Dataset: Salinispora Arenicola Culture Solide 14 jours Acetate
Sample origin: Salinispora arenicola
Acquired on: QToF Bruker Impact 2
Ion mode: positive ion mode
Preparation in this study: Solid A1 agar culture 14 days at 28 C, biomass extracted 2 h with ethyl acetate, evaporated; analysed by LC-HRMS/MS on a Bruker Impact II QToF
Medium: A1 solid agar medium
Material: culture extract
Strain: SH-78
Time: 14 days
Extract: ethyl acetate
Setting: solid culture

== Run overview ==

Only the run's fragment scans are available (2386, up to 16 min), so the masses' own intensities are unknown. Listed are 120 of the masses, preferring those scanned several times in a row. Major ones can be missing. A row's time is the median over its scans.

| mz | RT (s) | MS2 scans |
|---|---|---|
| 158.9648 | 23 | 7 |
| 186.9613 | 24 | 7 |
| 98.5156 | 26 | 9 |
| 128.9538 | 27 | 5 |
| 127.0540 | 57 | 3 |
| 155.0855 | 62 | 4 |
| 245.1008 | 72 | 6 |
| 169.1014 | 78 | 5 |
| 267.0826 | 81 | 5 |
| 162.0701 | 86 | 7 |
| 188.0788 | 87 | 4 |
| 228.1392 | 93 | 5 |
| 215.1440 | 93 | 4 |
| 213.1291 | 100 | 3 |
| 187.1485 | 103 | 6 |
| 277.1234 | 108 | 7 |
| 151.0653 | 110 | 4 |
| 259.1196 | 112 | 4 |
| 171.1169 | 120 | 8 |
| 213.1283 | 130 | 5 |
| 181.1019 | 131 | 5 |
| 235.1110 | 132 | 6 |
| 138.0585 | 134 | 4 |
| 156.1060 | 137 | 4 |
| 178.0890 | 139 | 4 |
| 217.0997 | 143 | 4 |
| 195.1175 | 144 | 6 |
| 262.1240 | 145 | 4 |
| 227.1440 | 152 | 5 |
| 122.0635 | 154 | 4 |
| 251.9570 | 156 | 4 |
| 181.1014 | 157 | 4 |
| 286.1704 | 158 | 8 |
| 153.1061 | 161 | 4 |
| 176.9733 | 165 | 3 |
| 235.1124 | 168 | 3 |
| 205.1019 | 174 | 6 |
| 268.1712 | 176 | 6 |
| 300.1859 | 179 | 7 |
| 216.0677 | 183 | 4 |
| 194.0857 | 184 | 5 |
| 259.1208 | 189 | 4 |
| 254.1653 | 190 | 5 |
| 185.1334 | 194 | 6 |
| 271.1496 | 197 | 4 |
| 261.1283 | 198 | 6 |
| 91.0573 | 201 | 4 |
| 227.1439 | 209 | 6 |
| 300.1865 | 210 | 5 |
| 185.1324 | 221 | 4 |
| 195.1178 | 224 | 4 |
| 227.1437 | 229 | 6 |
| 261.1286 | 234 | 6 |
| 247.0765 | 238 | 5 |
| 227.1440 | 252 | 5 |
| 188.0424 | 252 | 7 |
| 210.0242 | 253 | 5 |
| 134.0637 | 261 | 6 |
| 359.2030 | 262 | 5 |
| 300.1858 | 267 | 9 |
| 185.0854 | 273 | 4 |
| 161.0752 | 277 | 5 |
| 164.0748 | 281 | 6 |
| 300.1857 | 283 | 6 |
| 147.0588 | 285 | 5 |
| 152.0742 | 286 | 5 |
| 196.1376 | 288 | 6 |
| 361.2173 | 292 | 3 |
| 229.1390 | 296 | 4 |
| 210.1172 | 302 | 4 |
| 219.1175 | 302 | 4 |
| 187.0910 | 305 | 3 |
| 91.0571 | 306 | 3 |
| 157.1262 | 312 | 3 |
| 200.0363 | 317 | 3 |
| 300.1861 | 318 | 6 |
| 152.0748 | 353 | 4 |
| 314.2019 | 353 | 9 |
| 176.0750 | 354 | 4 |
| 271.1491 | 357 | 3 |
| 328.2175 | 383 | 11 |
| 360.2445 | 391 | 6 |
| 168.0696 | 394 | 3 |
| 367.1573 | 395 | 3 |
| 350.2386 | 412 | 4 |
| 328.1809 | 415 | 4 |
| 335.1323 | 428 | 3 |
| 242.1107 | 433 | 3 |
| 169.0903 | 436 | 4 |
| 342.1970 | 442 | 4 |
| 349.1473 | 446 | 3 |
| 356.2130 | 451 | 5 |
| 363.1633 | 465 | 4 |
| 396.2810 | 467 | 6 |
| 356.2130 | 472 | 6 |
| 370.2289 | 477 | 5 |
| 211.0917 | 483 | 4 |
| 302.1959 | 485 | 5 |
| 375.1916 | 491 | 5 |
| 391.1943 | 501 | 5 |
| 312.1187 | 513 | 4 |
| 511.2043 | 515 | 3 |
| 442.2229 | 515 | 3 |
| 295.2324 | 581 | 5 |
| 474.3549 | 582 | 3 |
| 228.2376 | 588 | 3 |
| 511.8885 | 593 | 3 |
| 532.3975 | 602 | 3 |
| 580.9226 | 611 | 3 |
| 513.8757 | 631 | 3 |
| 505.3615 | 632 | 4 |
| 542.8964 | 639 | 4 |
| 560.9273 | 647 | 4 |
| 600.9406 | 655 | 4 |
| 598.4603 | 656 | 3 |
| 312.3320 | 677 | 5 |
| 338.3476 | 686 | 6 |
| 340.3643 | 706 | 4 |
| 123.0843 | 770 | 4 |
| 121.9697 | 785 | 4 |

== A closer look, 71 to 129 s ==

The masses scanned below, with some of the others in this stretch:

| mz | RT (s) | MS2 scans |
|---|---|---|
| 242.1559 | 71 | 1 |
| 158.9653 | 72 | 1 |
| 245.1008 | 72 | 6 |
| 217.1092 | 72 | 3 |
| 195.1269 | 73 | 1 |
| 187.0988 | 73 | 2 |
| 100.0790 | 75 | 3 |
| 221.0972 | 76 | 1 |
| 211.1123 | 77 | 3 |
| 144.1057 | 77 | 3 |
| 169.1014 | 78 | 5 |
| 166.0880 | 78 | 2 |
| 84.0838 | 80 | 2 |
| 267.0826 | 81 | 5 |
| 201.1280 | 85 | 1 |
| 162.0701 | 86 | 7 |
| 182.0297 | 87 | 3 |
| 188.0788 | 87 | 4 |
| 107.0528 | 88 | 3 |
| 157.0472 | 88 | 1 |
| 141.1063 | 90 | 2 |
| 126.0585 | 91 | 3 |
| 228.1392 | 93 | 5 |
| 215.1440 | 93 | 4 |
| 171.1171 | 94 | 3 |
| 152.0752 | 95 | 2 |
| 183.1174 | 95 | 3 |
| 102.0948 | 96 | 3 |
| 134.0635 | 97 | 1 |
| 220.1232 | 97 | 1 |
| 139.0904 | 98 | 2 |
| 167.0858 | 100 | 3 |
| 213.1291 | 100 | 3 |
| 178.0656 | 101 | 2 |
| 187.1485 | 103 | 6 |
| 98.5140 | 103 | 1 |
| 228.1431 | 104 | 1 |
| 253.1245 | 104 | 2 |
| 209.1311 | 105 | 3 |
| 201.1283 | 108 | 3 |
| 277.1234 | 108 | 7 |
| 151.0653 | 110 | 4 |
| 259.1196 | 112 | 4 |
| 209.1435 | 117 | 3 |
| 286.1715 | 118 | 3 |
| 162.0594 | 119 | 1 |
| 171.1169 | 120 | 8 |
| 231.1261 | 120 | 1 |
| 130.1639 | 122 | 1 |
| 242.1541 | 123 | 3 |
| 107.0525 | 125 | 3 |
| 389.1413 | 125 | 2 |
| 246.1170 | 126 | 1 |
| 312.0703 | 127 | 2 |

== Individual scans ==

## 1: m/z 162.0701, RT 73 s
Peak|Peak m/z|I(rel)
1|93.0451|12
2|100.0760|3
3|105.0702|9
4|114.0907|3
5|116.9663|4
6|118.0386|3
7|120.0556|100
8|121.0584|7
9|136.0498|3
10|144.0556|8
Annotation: Ion C8H8N3O+, likely [M+H]+ of C8H7N3O; structure open. (p = 0.87).
Fragment ions: 93.0451 C5H5N2+ loss of C3H3NO; 120.0556 C6H6N3+ loss of C2H2O; 144.0556 C8H6N3+ loss of H2O

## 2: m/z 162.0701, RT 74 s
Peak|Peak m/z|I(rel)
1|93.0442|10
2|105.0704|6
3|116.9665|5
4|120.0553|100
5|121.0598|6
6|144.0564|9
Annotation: Ion C8H8N3O+, likely [M+H]+ of C8H7N3O; structure open. (p = 0.88).
Fragment ions: 93.0442 C5H5N2+ loss of C3H3NO; 120.0553 C6H6N3+ loss of C2H2O; 144.0564 C8H6N3+ loss of H2O

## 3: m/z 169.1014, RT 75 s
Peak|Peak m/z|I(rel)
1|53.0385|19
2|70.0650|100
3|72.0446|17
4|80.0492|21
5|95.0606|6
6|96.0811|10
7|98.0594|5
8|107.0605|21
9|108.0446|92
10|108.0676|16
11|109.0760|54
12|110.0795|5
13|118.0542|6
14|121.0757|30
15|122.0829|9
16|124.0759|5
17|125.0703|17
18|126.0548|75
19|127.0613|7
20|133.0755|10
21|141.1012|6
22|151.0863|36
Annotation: Ion C8H13N2O2+, likely [M+H]+ of C8H12N2O2; structure open. (p = 0.82).
Fragment ions: 53.0385 C4H5+ loss of C4H8N2O2; 70.0650 C4H8N+ loss of C4H5NO2; 72.0446 C3H6NO+ loss of C5H7NO; 80.0492 C5H6N+ loss of C3H7NO2; 95.0606 C5H7N2+ loss of C3H6O2; 96.0811 C6H10N+ loss of C2H3NO2; 98.0594 C5H8NO+ loss of C3H5NO; 107.0605 C6H7N2+ loss of C2H6O2; 108.0446 C6H6NO+ loss of C2H7NO; 108.0676 C6H8N2+•; 109.0760 C6H9N2+ loss of C2H4O2; 121.0757 C7H9N2+ loss of CH4O2; 124.0759 C7H10NO+ loss of CH3NO; 125.0703 C6H9N2O+ loss of C2H4O; 126.0548 C6H8NO2+ loss of C2H5N; 133.0755 C8H9N2+ loss of 2 H2O; 141.1012 C7H13N2O+ loss of CO; 151.0863 C8H11N2O+ loss of H2O

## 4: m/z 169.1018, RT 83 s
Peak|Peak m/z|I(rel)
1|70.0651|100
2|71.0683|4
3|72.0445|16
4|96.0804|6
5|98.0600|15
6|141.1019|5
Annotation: Ion C8H13N2O2+, likely [M+H]+ of C8H12N2O2; structure open. (p = 0.87).
Possible structures for C8H12N2O2 [M+H]+ (probability): Cyclo(-Ala-Pro), CC1N=C(O)C2CCCN2C1=O (40%); something else (60%)
Fragment ions: 70.0651 C4H8N+ loss of C4H5NO2; 72.0445 C3H6NO+ loss of C5H7NO; 96.0804 C6H10N+ loss of C2H3NO2; 98.0600 C5H8NO+ loss of C3H5NO; 141.1019 C7H13N2O+ loss of CO

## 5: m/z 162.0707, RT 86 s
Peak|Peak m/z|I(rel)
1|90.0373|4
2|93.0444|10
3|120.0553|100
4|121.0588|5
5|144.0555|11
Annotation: Ion C8H8N3O+, likely [M+H]+ of C8H7N3O; structure open. (p = 0.90).
Fragment ions: 93.0444 C5H5N2+ loss of C3H3NO; 120.0553 C6H6N3+ loss of C2H2O; 144.0555 C8H6N3+ loss of H2O

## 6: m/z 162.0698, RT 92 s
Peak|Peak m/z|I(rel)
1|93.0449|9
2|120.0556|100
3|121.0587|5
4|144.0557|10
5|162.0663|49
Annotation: Ion C8H8N3O+, likely [M+H]+ of C8H7N3O; structure open. (p = 0.90).
Fragment ions: 93.0449 C5H5N2+ loss of C3H3NO; 120.0556 C6H6N3+ loss of C2H2O; 144.0557 C8H6N3+ loss of H2O; 162.0663 C8H8N3O+ precursor

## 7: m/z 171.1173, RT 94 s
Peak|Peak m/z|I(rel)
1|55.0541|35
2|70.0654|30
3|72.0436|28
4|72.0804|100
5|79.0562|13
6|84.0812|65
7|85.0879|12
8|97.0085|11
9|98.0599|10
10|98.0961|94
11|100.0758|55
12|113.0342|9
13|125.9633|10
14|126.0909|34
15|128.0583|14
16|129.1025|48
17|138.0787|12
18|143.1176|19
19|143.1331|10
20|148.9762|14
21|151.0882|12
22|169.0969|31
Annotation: Ion C8H15N2O2+, likely [M+H]+ of C8H14N2O2; structure open. (p = 0.81).
Fragment ions: 55.0541 C4H7+ loss of C4H8N2O2; 70.0654 C4H8N+ loss of C4H7NO2; 72.0436 C3H6NO+ loss of C5H9NO; 72.0804 C4H10N+ loss of C4H5NO2; 84.0812 C5H10N+ loss of C3H5NO2; 98.0599 C5H8NO+ loss of C3H7NO; 98.0961 C6H12N+ loss of C2H3NO2; 100.0758 C5H10NO+ loss of C3H5NO; 113.0342 C4H5N2O2+ loss of C4H10; 126.0909 C7H12NO+ loss of CH3NO; 129.1025 C6H13N2O+ loss of C2H2O; 138.0787 C7H10N2O+•; 143.1176 C7H15N2O+ loss of CO

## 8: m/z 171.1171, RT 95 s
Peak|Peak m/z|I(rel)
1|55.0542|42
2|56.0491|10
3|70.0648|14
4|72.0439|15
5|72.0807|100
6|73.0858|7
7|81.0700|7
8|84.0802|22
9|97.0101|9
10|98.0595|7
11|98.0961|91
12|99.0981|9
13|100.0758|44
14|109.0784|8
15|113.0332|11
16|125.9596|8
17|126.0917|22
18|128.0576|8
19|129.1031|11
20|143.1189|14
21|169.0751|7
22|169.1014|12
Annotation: Ion C8H15N2O2+, likely [M+H]+ of C8H14N2O2; structure open. (p = 0.82).
Fragment ions: 55.0542 C4H7+ loss of C4H8N2O2; 56.0491 C3H6N+ loss of C5H9NO2; 70.0648 C4H8N+ loss of C4H7NO2; 72.0439 C3H6NO+ loss of C5H9NO; 72.0807 C4H10N+ loss of C4H5NO2; 81.0700 C6H9+ loss of C2H6N2O2; 84.0802 C5H10N+ loss of C3H5NO2; 98.0595 C5H8NO+ loss of C3H7NO; 98.0961 C6H12N+ loss of C2H3NO2; 100.0758 C5H10NO+ loss of C3H5NO; 126.0917 C7H12NO+ loss of CH3NO; 129.1031 C6H13N2O+ loss of C2H2O; 143.1189 C7H15N2O+ loss of CO

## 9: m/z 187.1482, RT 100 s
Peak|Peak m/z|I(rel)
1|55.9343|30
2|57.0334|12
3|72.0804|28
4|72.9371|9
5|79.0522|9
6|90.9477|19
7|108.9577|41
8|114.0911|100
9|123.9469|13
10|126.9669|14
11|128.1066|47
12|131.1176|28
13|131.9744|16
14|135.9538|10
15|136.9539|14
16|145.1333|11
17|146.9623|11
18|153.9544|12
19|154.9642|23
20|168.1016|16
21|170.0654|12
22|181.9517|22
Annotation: Best ion formula, uncertain: C9H19N2O2+. A better scan would help confirm this. Some main peaks are unassigned, so the spectrum may be mixed.

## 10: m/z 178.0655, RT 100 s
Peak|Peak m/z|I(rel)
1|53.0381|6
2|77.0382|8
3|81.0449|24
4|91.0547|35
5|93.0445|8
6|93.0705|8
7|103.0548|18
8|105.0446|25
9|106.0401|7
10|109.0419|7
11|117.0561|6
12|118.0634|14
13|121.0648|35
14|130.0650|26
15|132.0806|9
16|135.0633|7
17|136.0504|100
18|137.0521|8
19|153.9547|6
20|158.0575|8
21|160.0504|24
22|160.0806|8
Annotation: Ion C8H8N3O2+, likely [M+H]+ of C8H7N3O2; structure open. (p = 0.82).
Fragment ions: 53.0381 C4H5+ loss of C4H3N3O2; 77.0382 C6H5+ loss of C2H3N3O2; 81.0449 C4H5N2+ loss of C4H3NO2; 91.0547 C7H7+ loss of CHN3O2; 93.0445 C5H5N2+ loss of C3H3NO2; 105.0446 C6H5N2+ loss of C2H3NO2; 106.0401 C5H4N3+ loss of C3H4O2; 136.0504 C6H6N3O+ loss of C2H2O; 160.0504 C8H6N3O+ loss of H2O

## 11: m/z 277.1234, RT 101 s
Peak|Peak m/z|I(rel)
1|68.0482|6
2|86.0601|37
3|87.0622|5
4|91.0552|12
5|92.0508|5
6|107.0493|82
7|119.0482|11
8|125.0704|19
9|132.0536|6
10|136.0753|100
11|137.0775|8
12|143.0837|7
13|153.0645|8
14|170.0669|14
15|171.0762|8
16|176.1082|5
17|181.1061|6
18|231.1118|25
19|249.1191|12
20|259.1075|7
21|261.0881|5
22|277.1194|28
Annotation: Best ion formula, uncertain: C14H17N2O4+. (p = 0.80).
Possible structures for C14H16N2O4 [M+H]+ (probability): cyclo(3-Hydroxy-Pro-Tyr), O=C1NC(Cc2ccc(O)cc2)C(=O)N2CC(O)CC12 (12%); something else (88%)
Fragment ions: 86.0601 C4H8NO+ loss of C10H9NO3; 91.0552 C7H7+ loss of C7H10N2O4; 107.0493 C7H7O+ loss of C7H10N2O3; 119.0482 C8H7O+ loss of C6H10N2O3; 125.0704 C6H9N2O+ loss of C8H8O3; 136.0753 C8H10NO+ loss of C6H7NO3; 171.0762 C7H11N2O3+ loss of C7H6O; 176.1082 C11H14NO+ loss of C3H3NO3; 231.1118 C13H15N2O2+ loss of CH2O2; 259.1075 C14H15N2O3+ loss of H2O; 261.0881 C13H13N2O4+ loss of CH4; 277.1194 C14H17N2O4+ precursor

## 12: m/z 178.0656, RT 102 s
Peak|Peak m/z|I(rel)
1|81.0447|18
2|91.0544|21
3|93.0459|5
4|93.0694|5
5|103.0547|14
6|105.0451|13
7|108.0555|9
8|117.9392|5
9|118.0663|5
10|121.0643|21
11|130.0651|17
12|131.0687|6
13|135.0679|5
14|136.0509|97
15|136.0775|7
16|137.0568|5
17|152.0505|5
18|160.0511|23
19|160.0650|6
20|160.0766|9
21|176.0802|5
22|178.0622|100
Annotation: Ion C8H8N3O2+, likely [M+H]+ of C8H7N3O2; structure open. (p = 0.82).
Fragment ions: 81.0447 C4H5N2+ loss of C4H3NO2; 91.0544 C7H7+ loss of CHN3O2; 105.0451 C6H5N2+ loss of C2H3NO2; 108.0555 C5H6N3+ loss of C3H2O2; 121.0643 C6H7N3+•; 136.0509 C6H6N3O+ loss of C2H2O; 160.0511 C8H6N3O+ loss of H2O; 178.0622 C8H8N3O2+ precursor

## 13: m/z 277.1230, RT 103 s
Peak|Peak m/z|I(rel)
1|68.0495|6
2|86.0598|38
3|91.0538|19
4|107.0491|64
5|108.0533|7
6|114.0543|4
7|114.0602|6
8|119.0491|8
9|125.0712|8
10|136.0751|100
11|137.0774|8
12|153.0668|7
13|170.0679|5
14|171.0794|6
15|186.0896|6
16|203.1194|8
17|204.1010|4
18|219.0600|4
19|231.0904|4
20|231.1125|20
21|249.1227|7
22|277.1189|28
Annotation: Best ion formula, uncertain: C14H17N2O4+. (p = 0.80).
Possible structures for C14H16N2O4 [M+H]+ (probability): cyclo(3-Hydroxy-Pro-Tyr), O=C1NC(Cc2ccc(O)cc2)C(=O)N2CC(O)CC12 (12%); something else (88%)
Fragment ions: 68.0495 C4H6N+; 86.0598 C4H8NO+ loss of C10H9NO3; 91.0538 C7H7+ loss of C7H10N2O4; 107.0491 C7H7O+ loss of C7H10N2O3; 119.0491 C8H7O+ loss of C6H10N2O3; 125.0712 C6H9N2O+ loss of C8H8O3; 136.0751 C8H10NO+ loss of C6H7NO3; 153.0668 C7H9N2O2+ loss of C7H8O2; 171.0794 C12H11O+ loss of C2H6N2O3; 204.1010 C12H14NO2+ loss of C2H3NO2; 231.1125 C13H15N2O2+ loss of CH2O2; 249.1227 C13H17N2O3+ loss of CO; 277.1189 C14H17N2O4+ precursor

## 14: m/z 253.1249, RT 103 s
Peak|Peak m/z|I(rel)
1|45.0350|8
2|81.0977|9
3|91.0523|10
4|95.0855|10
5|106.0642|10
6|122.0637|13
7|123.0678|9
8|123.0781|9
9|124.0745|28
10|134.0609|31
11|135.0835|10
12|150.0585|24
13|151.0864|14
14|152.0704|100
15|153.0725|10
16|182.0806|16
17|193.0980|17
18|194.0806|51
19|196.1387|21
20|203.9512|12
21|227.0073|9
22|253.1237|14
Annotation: Best ion formula, uncertain: C17H17O2+. The call may need more than this one scan. Some main peaks are unassigned, so the spectrum may be mixed.

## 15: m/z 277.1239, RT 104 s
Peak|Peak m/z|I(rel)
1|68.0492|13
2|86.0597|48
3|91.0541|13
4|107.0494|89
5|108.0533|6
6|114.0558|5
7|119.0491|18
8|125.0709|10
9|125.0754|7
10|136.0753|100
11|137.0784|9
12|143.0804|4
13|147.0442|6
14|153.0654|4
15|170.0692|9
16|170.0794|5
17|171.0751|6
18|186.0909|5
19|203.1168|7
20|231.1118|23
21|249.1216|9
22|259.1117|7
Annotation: Best ion formula, uncertain: C14H17N2O4+. (p = 0.80).
Possible structures for C14H16N2O4 [M+H]+ (probability): cyclo(3-Hydroxy-Pro-Tyr), O=C1NC(Cc2ccc(O)cc2)C(=O)N2CC(O)CC12 (12%); something else (88%)
Fragment ions: 68.0492 C4H6N+; 86.0597 C4H8NO+ loss of C10H9NO3; 91.0541 C7H7+ loss of C7H10N2O4; 107.0494 C7H7O+ loss of C7H10N2O3; 114.0558 C5H8NO2+ loss of C9H9NO2; 119.0491 C8H7O+ loss of C6H10N2O3; 125.0709 C6H9N2O+ loss of C8H8O3; 136.0753 C8H10NO+ loss of C6H7NO3; 147.0442 C9H7O2+ loss of C5H10N2O2; 153.0654 C7H9N2O2+ loss of C7H8O2; 186.0909 C12H12NO+ loss of C2H5NO3; 203.1168 C12H15N2O+ loss of C2H2O3; 231.1118 C13H15N2O2+ loss of CH2O2; 249.1216 C13H17N2O3+ loss of CO

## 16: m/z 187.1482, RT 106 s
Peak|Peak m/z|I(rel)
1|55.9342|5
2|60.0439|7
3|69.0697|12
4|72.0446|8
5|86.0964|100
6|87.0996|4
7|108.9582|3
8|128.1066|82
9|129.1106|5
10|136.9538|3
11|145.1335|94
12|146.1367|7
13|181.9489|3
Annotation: Tentatively N-(5-acetamidopentyl)acetamide, CC(=O)NCCCCCNC(C)=O or a related isomer (C9H18N2O2, [M+H]+). (p = 0.52). Class: Carboxylic acids and derivatives.
Fragment ions: 60.0439 C2H6NO+ loss of C7H13NO; 69.0697 C5H9+ loss of C4H10N2O2; 72.0446 C3H6NO+ loss of C6H13NO; 86.0964 C5H12N+ loss of C4H7NO2; 128.1066 C7H14NO+ loss of C2H5NO; 145.1335 C7H17N2O+ loss of C2H2O

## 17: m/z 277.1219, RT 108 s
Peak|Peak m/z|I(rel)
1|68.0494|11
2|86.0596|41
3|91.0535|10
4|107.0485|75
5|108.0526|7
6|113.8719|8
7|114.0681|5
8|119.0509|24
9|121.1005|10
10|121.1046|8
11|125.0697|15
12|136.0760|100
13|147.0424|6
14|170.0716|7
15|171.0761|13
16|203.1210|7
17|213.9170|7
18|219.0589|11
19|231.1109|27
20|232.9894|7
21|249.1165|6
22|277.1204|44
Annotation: Best ion formula, uncertain: C14H17N2O4+. (p = 0.80).
Possible structures for C14H16N2O4 [M+H]+ (probability): cyclo(3-Hydroxy-Pro-Tyr), O=C1NC(Cc2ccc(O)cc2)C(=O)N2CC(O)CC12 (12%); something else (88%)
Fragment ions: 68.0494 C4H6N+; 86.0596 C4H8NO+ loss of C10H9NO3; 91.0535 C7H7+ loss of C7H10N2O4; 107.0485 C7H7O+ loss of C7H10N2O3; 121.1005 C9H13+ loss of C5H4N2O4; 136.0760 C8H10NO+ loss of C6H7NO3; 171.0761 C7H11N2O3+ loss of C7H6O

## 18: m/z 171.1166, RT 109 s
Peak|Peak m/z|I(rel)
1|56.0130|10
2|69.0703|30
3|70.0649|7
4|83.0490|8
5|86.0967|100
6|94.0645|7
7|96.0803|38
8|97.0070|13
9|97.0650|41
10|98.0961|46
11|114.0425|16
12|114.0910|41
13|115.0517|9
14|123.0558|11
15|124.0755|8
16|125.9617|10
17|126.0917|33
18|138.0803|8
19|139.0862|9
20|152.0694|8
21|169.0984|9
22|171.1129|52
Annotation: Ion C8H15N2O2+, likely [M+H]+ of C8H14N2O2; structure open. (p = 0.75).
Fragment ions: 56.0130 C2H2NO+ loss of C6H13NO; 69.0703 C5H9+ loss of C3H6N2O2; 70.0649 C4H8N+ loss of C4H7NO2; 83.0490 C5H7O+ loss of C3H8N2O; 86.0967 C5H12N+ loss of C3H3NO2; 94.0645 C6H8N+ loss of C2H7NO2; 96.0803 C6H10N+ loss of C2H5NO2; 97.0650 C6H9O+ loss of C2H6N2O; 98.0961 C6H12N+ loss of C2H3NO2; 114.0910 C6H12NO+ loss of C2H3NO; 123.0558 C6H7N2O+; 124.0755 C7H10NO+ loss of CH5NO; 126.0917 C7H12NO+ loss of CH3NO; 139.0862 C7H11N2O+ loss of CH4O; 171.1129 C8H15N2O2+ precursor

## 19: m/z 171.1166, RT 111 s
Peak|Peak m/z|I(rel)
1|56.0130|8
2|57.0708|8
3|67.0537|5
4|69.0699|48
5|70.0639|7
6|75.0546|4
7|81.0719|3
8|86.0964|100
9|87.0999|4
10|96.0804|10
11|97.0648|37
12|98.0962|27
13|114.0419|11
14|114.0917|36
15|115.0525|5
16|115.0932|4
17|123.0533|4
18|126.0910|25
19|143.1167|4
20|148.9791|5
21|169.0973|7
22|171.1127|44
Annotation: Ion C8H15N2O2+, likely [M+H]+ of C8H14N2O2; structure open. (p = 0.77).
Fragment ions: 56.0130 C2H2NO+ loss of C6H13NO; 57.0708 C4H9+ loss of C4H6N2O2; 67.0537 C5H7+ loss of C3H8N2O2; 69.0699 C5H9+ loss of C3H6N2O2; 86.0964 C5H12N+ loss of C3H3NO2; 96.0804 C6H10N+ loss of C2H5NO2; 97.0648 C6H9O+ loss of C2H6N2O; 98.0962 C6H12N+ loss of C2H3NO2; 114.0917 C6H12NO+ loss of C2H3NO; 126.0910 C7H12NO+ loss of CH3NO; 171.1127 C8H15N2O2+ precursor

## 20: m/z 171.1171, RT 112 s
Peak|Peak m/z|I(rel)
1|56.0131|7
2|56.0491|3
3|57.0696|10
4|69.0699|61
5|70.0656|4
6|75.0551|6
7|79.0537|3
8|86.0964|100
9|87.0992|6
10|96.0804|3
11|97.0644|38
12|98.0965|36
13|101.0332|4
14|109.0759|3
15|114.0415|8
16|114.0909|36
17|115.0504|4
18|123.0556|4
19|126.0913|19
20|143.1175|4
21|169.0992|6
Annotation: Ion C8H15N2O2+, likely [M+H]+ of C8H14N2O2; structure open. (p = 0.77).
Fragment ions: 56.0131 C2H2NO+ loss of C6H13NO; 57.0696 C4H9+ loss of C4H6N2O2; 69.0699 C5H9+ loss of C3H6N2O2; 70.0656 C4H8N+ loss of C4H7NO2; 75.0551 C2H7N2O+ loss of C6H8O; 86.0964 C5H12N+ loss of C3H3NO2; 97.0644 C6H9O+ loss of C2H6N2O; 98.0965 C6H12N+ loss of C2H3NO2; 114.0909 C6H12NO+ loss of C2H3NO; 126.0913 C7H12NO+ loss of CH3NO

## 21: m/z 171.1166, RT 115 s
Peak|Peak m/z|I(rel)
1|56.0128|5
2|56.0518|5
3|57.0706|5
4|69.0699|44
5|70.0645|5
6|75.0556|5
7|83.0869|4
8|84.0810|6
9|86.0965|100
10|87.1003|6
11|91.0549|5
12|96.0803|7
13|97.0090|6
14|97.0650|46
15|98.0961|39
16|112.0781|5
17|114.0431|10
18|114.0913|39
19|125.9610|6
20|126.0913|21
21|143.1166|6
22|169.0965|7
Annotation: Ion C8H15N2O2+, likely [M+H]+ of C8H14N2O2; structure open. (p = 0.77).
Fragment ions: 56.0128 C2H2NO+ loss of C6H13NO; 57.0706 C4H9+ loss of C4H6N2O2; 69.0699 C5H9+ loss of C3H6N2O2; 70.0645 C4H8N+ loss of C4H7NO2; 75.0556 C2H7N2O+ loss of C6H8O; 84.0810 C5H10N+ loss of C3H5NO2; 86.0965 C5H12N+ loss of C3H3NO2; 91.0549 C7H7+; 96.0803 C6H10N+ loss of C2H5NO2; 97.0650 C6H9O+ loss of C2H6N2O; 98.0961 C6H12N+ loss of C2H3NO2; 114.0913 C6H12NO+ loss of C2H3NO; 126.0913 C7H12NO+ loss of CH3NO

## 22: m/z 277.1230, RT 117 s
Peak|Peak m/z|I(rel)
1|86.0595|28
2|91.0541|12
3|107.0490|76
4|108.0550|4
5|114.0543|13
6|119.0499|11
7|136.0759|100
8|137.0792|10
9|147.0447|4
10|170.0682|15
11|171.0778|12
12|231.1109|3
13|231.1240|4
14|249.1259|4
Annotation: Best ion formula, uncertain: C14H17N2O4+. (p = 0.80).
Possible structures for C14H16N2O4 [M+H]+ (probability): cyclo(3-Hydroxy-Pro-Tyr), O=C1NC(Cc2ccc(O)cc2)C(=O)N2CC(O)CC12 (12%); something else (88%)
Fragment ions: 86.0595 C4H8NO+ loss of C10H9NO3; 91.0541 C7H7+ loss of C7H10N2O4; 107.0490 C7H7O+ loss of C7H10N2O3; 114.0543 C5H8NO2+ loss of C9H9NO2; 119.0499 C8H7O+ loss of C6H10N2O3; 136.0759 C8H10NO+ loss of C6H7NO3; 147.0447 C9H7O2+ loss of C5H10N2O2; 170.0682 C7H10N2O3+•

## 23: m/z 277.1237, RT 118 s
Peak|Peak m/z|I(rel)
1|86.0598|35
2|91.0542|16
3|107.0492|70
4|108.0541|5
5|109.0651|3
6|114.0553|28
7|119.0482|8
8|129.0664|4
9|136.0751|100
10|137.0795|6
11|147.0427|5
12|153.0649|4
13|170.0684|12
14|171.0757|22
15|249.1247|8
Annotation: Best ion formula, uncertain: C14H17N2O4+. (p = 0.80).
Possible structures for C14H16N2O4 [M+H]+ (probability): cyclo(3-Hydroxy-Pro-Tyr), O=C1NC(Cc2ccc(O)cc2)C(=O)N2CC(O)CC12 (12%); something else (88%)
Fragment ions: 86.0598 C4H8NO+ loss of C10H9NO3; 91.0542 C7H7+ loss of C7H10N2O4; 107.0492 C7H7O+ loss of C7H10N2O3; 114.0553 C5H8NO2+ loss of C9H9NO2; 119.0482 C8H7O+ loss of C6H10N2O3; 129.0664 C5H9N2O2+ loss of C9H8O2; 136.0751 C8H10NO+ loss of C6H7NO3; 153.0649 C7H9N2O2+ loss of C7H8O2; 170.0684 C7H10N2O3+•; 171.0757 C7H11N2O3+ loss of C7H6O; 249.1247 C13H17N2O3+ loss of CO

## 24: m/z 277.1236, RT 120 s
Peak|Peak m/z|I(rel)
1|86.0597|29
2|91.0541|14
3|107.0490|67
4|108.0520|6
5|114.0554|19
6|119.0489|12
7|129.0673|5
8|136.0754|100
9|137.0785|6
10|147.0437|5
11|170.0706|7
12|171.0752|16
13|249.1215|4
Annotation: Best ion formula, uncertain: C14H17N2O4+. (p = 0.80).
Possible structures for C14H16N2O4 [M+H]+ (probability): cyclo(3-Hydroxy-Pro-Tyr), O=C1NC(Cc2ccc(O)cc2)C(=O)N2CC(O)CC12 (12%); something else (88%)
Fragment ions: 86.0597 C4H8NO+ loss of C10H9NO3; 91.0541 C7H7+ loss of C7H10N2O4; 107.0490 C7H7O+ loss of C7H10N2O3; 114.0554 C5H8NO2+ loss of C9H9NO2; 119.0489 C8H7O+ loss of C6H10N2O3; 136.0754 C8H10NO+ loss of C6H7NO3; 147.0437 C9H7O2+ loss of C5H10N2O2; 171.0752 C7H11N2O3+ loss of C7H6O

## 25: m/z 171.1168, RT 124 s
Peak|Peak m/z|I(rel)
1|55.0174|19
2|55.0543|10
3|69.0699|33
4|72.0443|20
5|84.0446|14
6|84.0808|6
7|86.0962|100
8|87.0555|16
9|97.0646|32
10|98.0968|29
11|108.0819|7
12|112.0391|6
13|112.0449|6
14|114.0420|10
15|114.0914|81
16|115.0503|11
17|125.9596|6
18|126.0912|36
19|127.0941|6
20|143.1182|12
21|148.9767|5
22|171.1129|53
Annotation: Ion C8H15N2O2+, likely [M+H]+ of C8H14N2O2; structure open. (p = 0.77).
Fragment ions: 55.0174 C3H3O+ loss of C5H12N2O; 55.0543 C4H7+ loss of C4H8N2O2; 69.0699 C5H9+ loss of C3H6N2O2; 72.0443 C3H6NO+ loss of C5H9NO; 84.0446 C4H6NO+ loss of C4H9NO; 84.0808 C5H10N+ loss of C3H5NO2; 86.0962 C5H12N+ loss of C3H3NO2; 87.0555 C3H7N2O+ loss of C5H8O; 97.0646 C6H9O+ loss of C2H6N2O; 98.0968 C6H12N+ loss of C2H3NO2; 108.0819 C7H10N+ loss of CH5NO2; 112.0391 C5H6NO2+ loss of C3H9N; 114.0914 C6H12NO+ loss of C2H3NO; 115.0503 C4H7N2O2+ loss of C4H8; 126.0912 C7H12NO+ loss of CH3NO; 143.1182 C7H15N2O+ loss of CO; 171.1129 C8H15N2O2+ precursor

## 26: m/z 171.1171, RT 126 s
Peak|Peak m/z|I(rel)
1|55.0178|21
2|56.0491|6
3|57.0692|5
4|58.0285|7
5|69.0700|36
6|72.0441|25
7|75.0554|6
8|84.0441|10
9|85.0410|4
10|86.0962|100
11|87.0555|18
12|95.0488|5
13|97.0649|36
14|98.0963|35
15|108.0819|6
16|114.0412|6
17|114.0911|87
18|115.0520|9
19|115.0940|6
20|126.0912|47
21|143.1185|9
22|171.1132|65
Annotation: Ion C8H15N2O2+, likely [M+H]+ of C8H14N2O2; structure open. (p = 0.78).
Fragment ions: 55.0178 C3H3O+ loss of C5H12N2O; 56.0491 C3H6N+ loss of C5H9NO2; 57.0692 C4H9+ loss of C4H6N2O2; 58.0285 C2H4NO+ loss of C6H11NO; 69.0700 C5H9+ loss of C3H6N2O2; 72.0441 C3H6NO+ loss of C5H9NO; 75.0554 C2H7N2O+ loss of C6H8O; 84.0441 C4H6NO+ loss of C4H9NO; 86.0962 C5H12N+ loss of C3H3NO2; 87.0555 C3H7N2O+ loss of C5H8O; 95.0488 C6H7O+ loss of C2H8N2O; 97.0649 C6H9O+ loss of C2H6N2O; 98.0963 C6H12N+ loss of C2H3NO2; 108.0819 C7H10N+ loss of CH5NO2; 114.0911 C6H12NO+ loss of C2H3NO; 126.0912 C7H12NO+ loss of CH3NO; 143.1185 C7H15N2O+ loss of CO; 171.1132 C8H15N2O2+ precursor

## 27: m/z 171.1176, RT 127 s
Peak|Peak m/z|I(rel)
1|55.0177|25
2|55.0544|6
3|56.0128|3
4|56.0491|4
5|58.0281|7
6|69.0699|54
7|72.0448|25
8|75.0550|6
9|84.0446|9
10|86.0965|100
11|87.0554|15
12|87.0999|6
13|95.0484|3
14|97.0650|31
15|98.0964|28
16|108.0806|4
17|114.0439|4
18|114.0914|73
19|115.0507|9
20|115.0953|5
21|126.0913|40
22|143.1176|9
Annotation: Ion C8H15N2O2+, likely [M+H]+ of C8H14N2O2; structure open. (p = 0.78).
Fragment ions: 55.0177 C3H3O+ loss of C5H12N2O; 55.0544 C4H7+ loss of C4H8N2O2; 56.0491 C3H6N+ loss of C5H9NO2; 58.0281 C2H4NO+ loss of C6H11NO; 69.0699 C5H9+ loss of C3H6N2O2; 72.0448 C3H6NO+ loss of C5H9NO; 75.0550 C2H7N2O+ loss of C6H8O; 84.0446 C4H6NO+ loss of C4H9NO; 86.0965 C5H12N+ loss of C3H3NO2; 87.0554 C3H7N2O+ loss of C5H8O; 97.0650 C6H9O+ loss of C2H6N2O; 98.0964 C6H12N+ loss of C2H3NO2; 108.0806 C7H10N+ loss of CH5NO2; 114.0914 C6H12NO+ loss of C2H3NO; 115.0507 C4H7N2O2+ loss of C4H8; 126.0913 C7H12NO+ loss of CH3NO; 143.1176 C7H15N2O+ loss of CO

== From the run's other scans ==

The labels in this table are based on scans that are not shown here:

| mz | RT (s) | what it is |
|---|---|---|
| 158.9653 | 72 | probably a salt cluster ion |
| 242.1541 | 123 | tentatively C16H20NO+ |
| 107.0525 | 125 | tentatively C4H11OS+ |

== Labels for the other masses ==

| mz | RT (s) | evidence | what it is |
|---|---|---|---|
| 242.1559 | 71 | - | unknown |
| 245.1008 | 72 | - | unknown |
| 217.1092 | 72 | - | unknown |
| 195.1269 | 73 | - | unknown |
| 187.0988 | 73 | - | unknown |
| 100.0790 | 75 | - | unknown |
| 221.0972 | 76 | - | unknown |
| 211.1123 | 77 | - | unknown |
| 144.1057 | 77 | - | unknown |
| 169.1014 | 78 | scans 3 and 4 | probably C8H12N2O2 [M+H]+ |
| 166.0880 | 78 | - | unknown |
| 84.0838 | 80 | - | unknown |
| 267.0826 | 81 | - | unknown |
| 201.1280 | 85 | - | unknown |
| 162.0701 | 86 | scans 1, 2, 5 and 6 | probably C8H7N3O [M+H]+ |
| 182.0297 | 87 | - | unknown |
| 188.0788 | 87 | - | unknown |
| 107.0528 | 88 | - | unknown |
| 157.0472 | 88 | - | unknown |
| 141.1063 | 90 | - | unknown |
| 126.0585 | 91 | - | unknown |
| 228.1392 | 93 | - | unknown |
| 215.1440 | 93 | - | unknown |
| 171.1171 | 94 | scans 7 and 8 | probably C8H14N2O2 [M+H]+ |
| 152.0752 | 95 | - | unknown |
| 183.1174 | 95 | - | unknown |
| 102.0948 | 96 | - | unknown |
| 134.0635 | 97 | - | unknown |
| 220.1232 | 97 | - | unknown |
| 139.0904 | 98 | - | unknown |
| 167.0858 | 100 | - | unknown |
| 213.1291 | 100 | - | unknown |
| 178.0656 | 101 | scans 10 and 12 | probably C8H7N3O2 [M+H]+ |
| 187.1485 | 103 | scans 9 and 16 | tentatively N-(5-acetamidopentyl)acetamide or an isomer, C9H18N2O2 [M+H]+ |
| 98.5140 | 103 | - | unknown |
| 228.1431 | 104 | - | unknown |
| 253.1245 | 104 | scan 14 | tentatively C17H17O2+ (the spectrum may be mixed) |
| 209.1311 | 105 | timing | probably [M+Na]+ of the molecule that gives 187.1485 (tentatively N-(5-acetamidopentyl)acetamide or an isomer) |
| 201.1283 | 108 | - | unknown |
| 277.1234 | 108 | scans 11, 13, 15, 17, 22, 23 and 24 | tentatively C14H17N2O4+ |
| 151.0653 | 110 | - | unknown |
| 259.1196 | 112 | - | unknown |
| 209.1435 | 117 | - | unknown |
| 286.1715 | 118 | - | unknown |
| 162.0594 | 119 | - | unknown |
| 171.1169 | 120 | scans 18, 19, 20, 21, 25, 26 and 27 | probably C8H14N2O2 [M+H]+ |
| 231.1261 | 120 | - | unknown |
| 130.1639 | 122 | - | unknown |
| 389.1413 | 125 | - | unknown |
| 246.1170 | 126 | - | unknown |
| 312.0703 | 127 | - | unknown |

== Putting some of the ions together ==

- At 103 s, 2 masses probably come from one molecule, tentatively N-(5-acetamidopentyl)acetamide or an isomer (C9H18N2O2): 187.1485 [M+H]+ and 209.1311 [M+Na]+.